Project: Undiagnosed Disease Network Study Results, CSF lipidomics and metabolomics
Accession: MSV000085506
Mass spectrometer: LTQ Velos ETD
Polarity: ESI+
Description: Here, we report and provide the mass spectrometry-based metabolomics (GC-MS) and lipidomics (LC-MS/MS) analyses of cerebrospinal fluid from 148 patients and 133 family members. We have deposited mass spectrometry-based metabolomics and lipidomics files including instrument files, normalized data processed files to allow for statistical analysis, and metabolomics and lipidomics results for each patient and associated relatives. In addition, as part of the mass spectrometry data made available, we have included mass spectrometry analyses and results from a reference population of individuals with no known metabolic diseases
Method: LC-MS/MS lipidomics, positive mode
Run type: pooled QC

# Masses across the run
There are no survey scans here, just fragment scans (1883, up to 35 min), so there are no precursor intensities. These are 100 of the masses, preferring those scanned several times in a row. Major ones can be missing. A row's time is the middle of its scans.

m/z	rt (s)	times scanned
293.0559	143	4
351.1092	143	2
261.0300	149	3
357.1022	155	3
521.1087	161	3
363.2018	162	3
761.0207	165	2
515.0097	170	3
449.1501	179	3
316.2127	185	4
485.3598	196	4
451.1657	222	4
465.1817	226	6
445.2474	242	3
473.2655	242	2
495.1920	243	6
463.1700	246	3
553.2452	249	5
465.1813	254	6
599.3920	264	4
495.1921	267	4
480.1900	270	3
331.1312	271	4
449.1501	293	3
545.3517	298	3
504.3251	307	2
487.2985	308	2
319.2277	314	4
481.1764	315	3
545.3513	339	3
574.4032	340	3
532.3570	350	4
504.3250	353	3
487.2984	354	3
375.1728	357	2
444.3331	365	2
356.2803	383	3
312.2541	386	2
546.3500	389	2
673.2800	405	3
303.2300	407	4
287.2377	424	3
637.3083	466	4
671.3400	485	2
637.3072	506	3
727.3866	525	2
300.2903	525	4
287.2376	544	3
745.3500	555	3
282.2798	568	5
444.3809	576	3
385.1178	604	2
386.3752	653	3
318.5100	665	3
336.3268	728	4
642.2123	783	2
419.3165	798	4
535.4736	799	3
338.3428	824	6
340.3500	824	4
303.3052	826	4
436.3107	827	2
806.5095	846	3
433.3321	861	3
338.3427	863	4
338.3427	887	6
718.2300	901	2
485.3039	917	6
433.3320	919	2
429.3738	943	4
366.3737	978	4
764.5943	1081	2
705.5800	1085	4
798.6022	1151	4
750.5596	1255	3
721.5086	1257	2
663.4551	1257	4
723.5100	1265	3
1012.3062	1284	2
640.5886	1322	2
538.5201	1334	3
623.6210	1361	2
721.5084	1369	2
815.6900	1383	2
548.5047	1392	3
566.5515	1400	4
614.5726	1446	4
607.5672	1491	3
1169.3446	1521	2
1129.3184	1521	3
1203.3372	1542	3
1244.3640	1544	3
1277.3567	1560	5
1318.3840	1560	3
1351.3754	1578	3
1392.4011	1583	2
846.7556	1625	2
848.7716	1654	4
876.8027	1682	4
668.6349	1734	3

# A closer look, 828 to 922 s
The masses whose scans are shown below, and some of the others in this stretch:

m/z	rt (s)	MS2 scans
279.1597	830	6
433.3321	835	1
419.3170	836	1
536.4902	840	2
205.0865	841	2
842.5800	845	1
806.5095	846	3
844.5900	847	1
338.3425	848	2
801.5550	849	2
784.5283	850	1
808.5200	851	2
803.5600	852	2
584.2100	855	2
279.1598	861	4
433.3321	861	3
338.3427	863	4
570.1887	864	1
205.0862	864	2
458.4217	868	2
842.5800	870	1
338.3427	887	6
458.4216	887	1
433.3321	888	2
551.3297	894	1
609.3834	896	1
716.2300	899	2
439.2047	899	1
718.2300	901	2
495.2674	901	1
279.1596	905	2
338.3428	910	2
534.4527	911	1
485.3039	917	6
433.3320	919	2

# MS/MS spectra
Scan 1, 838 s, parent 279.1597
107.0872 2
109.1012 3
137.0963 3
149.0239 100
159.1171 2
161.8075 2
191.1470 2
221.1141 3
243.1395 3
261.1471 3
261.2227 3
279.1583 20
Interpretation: [M+H]+ of C16H22O4; a weak lead is Dibutyl phthalate, CCCCOC(=O)c1ccccc1C(=O)OCCCC or something close to it. Likely class: Benzene and substituted derivatives.
Fragment ions:
279.1583 precursor
149.0239 C8H5O3+

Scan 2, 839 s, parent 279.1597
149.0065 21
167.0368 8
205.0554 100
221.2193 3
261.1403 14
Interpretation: The ion is C16H23O4+. This scan alone may not settle the call. Much of the strong signal is not assigned to this ion.

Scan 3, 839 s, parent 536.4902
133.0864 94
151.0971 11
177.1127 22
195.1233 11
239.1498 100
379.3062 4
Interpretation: Small ions: 151.0971 C6H15O4+, 133.0864 C6H13O3+.

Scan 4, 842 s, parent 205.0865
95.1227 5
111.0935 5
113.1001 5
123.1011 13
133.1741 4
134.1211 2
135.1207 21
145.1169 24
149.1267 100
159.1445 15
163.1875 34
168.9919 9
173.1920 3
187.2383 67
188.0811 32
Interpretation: The ion is C12H13O3+. This scan alone may not settle the call.

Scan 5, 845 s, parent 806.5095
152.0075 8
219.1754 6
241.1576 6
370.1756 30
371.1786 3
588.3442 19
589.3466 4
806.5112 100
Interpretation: [M+Na]+ of C48H69N3O6; a weak lead is CC(C)Cc1cc(Cn2c(=O)n(Cc3cc(CC(C)C)c(O)c(C(C)(C)C)c3)c(=O)n(Cc3cc(CC(C)C)c(O)c(C(C)(C)C)c3)c2=O)cc(C(C)(C)C)c1O or something close to it. Likely class: Benzene and substituted derivatives.
Fragment ions:
806.5112 precursor
370.1756 C18H25N3NaO4+
241.1576 C15H22NaO+
219.1754 C15H23O+
152.0075 C3H3N3NaO3+

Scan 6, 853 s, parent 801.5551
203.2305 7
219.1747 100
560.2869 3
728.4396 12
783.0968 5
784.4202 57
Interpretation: Comes out with scan 5, and the two masses fit one molecule, C48H69N3O6, as [M+Na]+ there and [M+NH4]+ here. Without that clue: [M+NH4]+ of C48H69N3O6; best candidate, uncertain: Irganox 3114, CC(C)(C)c1cc(Cn2c(=O)n(Cc3cc(C(C)(C)C)c(O)c(C(C)(C)C)c3)c(=O)n(Cc3cc(C(C)(C)C)c(O)c(C(C)(C)C)c3)c2=O)cc(C(C)(C)C)c1O.
Ranked candidates for C48H69N3O6 [M+NH4]+:
Irganox 3114, CC(C)(C)c1cc(Cn2c(=O)n(Cc3cc(C(C)(C)C)c(O)c(C(C)(C)C)c3)c(=O)n(Cc3cc(C(C)(C)C)c(O)c(C(C)(C)C)c3)c2=O)cc(C(C)(C)C)c1O: 0.57
not listed: 0.43
Fragment ions:
219.1747 C15H23O+

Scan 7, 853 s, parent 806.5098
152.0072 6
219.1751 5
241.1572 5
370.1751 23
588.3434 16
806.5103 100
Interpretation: [M+Na]+ of C48H69N3O6; a weak lead is CC(C)Cc1cc(Cn2c(=O)n(Cc3cc(CC(C)C)c(O)c(C(C)(C)C)c3)c(=O)n(Cc3cc(CC(C)C)c(O)c(C(C)(C)C)c3)c2=O)cc(C(C)(C)C)c1O or something close to it. Likely class: Benzene and substituted derivatives.
Fragment ions:
806.5103 precursor
370.1751 C18H25N3NaO4+
241.1572 C15H22NaO+
219.1751 C15H23O+
152.0072 C3H3N3NaO3+

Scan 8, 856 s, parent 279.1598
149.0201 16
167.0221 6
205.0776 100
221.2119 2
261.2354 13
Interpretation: The ion is C16H23O4+. This scan alone may not settle the call. Much of the strong signal is not assigned to this ion.

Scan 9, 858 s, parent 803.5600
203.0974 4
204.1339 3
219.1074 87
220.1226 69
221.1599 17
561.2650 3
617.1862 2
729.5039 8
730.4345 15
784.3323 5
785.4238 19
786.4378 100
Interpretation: Best ion formula, uncertain: C48H73N4O6+. The selected precursor is its M+2 isotope peak.

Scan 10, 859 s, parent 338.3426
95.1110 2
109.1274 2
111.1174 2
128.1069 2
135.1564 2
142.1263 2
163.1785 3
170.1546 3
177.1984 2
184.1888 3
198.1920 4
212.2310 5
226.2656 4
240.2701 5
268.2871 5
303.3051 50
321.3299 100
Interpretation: Best ion formula, uncertain: C22H44NO+.

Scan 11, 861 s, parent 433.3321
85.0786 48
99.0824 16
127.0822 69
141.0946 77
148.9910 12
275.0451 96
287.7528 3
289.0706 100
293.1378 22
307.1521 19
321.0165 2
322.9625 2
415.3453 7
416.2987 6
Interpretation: Best ion formula, uncertain: C27H45O4+. This scan alone may not settle the call. Much of the strong signal is not assigned to this ion.

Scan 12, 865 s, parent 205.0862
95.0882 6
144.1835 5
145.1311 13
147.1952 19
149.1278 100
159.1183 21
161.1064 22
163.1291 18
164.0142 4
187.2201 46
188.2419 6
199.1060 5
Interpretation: Best ion formula, uncertain: C12H13O3+. This scan alone may not settle the call. Much of the strong signal is not assigned to this ion.

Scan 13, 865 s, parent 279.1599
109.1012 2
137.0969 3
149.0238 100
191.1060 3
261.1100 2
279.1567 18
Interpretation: [M+H]+ of C16H22O4; a weak lead is Dibutyl phthalate, CCCCOC(=O)c1ccccc1C(=O)OCCCC or something close to it. Likely class: Benzene and substituted derivatives.
Fragment ions:
279.1567 precursor
149.0238 C8H5O3+

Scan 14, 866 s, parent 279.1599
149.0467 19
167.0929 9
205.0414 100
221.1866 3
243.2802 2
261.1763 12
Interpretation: The ion is C16H23O4+. This scan alone may not settle the call. Much of the strong signal is not assigned to this ion.

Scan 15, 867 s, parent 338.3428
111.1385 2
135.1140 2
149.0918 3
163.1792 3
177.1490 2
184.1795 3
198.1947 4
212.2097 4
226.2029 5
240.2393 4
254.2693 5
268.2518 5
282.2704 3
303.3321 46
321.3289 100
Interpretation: Best ion formula, uncertain: C22H44NO+. This scan alone may not settle the call. Much of the strong signal is not assigned to this ion.

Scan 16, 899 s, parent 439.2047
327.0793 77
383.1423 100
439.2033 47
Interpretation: Ion C26H32O4P+, likely [M+H]+ of C26H31O4P; structure open.
Fragment ions:
439.2033 precursor
383.1423 C22H24O4P+
327.0793 C18H16O4P+

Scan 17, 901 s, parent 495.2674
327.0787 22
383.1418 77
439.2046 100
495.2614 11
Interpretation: [M+H]+ of C30H39O4P; best candidate, uncertain: tris(4-tert-butylphenyl) phosphate, CC(C)(C)c1ccc(OP(=O)(Oc2ccc(C(C)(C)C)cc2)Oc2ccc(C(C)(C)C)cc2)cc1. Likely class: Organic phosphoric acids and derivatives.
Ranked candidates for C30H39O4P [M+H]+:
tris(4-tert-butylphenyl) phosphate, CC(C)(C)c1ccc(OP(=O)(Oc2ccc(C(C)(C)C)cc2)Oc2ccc(C(C)(C)C)cc2)cc1: 0.53
Tris(tert-butylphenyl) phosphate, CC(C)(C)c1ccccc1OP(=O)(Oc1ccccc1C(C)(C)C)Oc1ccccc1C(C)(C)C: 0.09
tris[4-(2-methylpropyl)phenyl] phosphate, CC(C)Cc1ccc(OP(=O)(Oc2ccc(CC(C)C)cc2)Oc2ccc(CC(C)C)cc2)cc1: 0.06
not listed: 0.32
Fragment ions:
439.2046 C26H32O4P+
383.1418 C22H24O4P+
327.0787 C18H16O4P+

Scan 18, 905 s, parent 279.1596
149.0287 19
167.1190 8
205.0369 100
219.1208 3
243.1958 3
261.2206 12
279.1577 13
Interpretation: The ion is C16H23O4+. This scan alone may not settle the call. Much of the strong signal is not assigned to this ion.

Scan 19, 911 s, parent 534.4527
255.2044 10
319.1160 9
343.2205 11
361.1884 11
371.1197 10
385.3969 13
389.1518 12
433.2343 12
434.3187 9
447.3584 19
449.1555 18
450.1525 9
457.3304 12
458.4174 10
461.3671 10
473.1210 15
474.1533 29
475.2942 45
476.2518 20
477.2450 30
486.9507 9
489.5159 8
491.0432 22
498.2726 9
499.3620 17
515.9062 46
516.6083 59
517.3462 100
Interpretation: Best ion formula, uncertain: C33H60NO4+. This scan alone may not settle the call. Much of the strong signal is not assigned to this ion.

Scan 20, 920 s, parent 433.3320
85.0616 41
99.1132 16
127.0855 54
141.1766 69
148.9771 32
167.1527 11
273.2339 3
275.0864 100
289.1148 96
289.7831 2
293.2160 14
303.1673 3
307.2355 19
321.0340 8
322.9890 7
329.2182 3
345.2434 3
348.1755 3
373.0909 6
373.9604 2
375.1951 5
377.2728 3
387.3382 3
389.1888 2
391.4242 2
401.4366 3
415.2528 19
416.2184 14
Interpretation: Best ion formula, uncertain: C27H45O4+. This scan alone may not settle the call. Much of the strong signal is not assigned to this ion.

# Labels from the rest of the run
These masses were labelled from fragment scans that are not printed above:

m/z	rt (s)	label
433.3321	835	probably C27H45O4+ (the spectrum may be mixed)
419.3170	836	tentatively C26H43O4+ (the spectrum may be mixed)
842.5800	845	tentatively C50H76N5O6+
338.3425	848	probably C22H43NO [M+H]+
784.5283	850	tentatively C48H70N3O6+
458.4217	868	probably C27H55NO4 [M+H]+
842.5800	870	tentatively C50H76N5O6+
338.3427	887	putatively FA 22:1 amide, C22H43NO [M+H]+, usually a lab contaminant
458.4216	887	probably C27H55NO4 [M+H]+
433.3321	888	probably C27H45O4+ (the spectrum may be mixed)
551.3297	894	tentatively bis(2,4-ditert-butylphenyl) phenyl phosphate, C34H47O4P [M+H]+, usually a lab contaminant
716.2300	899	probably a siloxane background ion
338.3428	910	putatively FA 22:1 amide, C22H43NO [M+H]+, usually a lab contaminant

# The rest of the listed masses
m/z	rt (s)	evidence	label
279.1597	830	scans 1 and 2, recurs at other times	tentatively Dibutyl phthalate or an isomer, C16H22O4 [M+H]+, usually a lab contaminant (perhaps background, or a peak's tail)
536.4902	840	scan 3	unlabelled
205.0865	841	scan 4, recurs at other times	probably C12H13O3+ (perhaps background, or a peak's tail)
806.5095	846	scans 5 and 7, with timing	tentatively CC(C)Cc1cc(Cn2c(=O)n(Cc3cc(CC(C)C)c(O)c(C(C)(C)C)c3)c(=O)n(Cc3cc(CC(C)C)c(O)c(C(C)(C)C)c3)c2=O)cc(C(C)(C)C)c1O or an isomer, C48H69N3O6 [M+Na]+, usually a lab contaminant, though it may just be [M+Na]+ of the molecule that gives 801.5550 (tentatively Irganox 3114), usually a lab contaminant
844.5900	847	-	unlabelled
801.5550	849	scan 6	tentatively Irganox 3114, C48H69N3O6 [M+NH4]+, usually a lab contaminant
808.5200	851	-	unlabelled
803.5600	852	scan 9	perhaps an isotope peak of C48H73N4O6+
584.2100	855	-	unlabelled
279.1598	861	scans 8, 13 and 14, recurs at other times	tentatively Dibutyl phthalate or an isomer, C16H22O4 [M+H]+, usually a lab contaminant (perhaps background, or a peak's tail)
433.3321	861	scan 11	tentatively C27H45O4+ (the spectrum may be mixed)
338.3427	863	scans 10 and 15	tentatively C22H44NO+
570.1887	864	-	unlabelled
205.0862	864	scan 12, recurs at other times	tentatively C12H13O3+ (the spectrum may be mixed) (perhaps background, or a peak's tail)
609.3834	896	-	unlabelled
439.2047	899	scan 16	probably C26H31O4P [M+H]+
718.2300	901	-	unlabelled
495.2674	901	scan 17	tentatively tris(4-tert-butylphenyl) phosphate, C30H39O4P [M+H]+, usually a lab contaminant
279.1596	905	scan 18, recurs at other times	probably C16H23O4+ (the spectrum may be mixed) (perhaps background, or a peak's tail)
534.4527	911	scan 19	tentatively C33H60NO4+ (the spectrum may be mixed)
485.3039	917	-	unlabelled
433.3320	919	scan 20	tentatively C27H45O4+ (the spectrum may be mixed)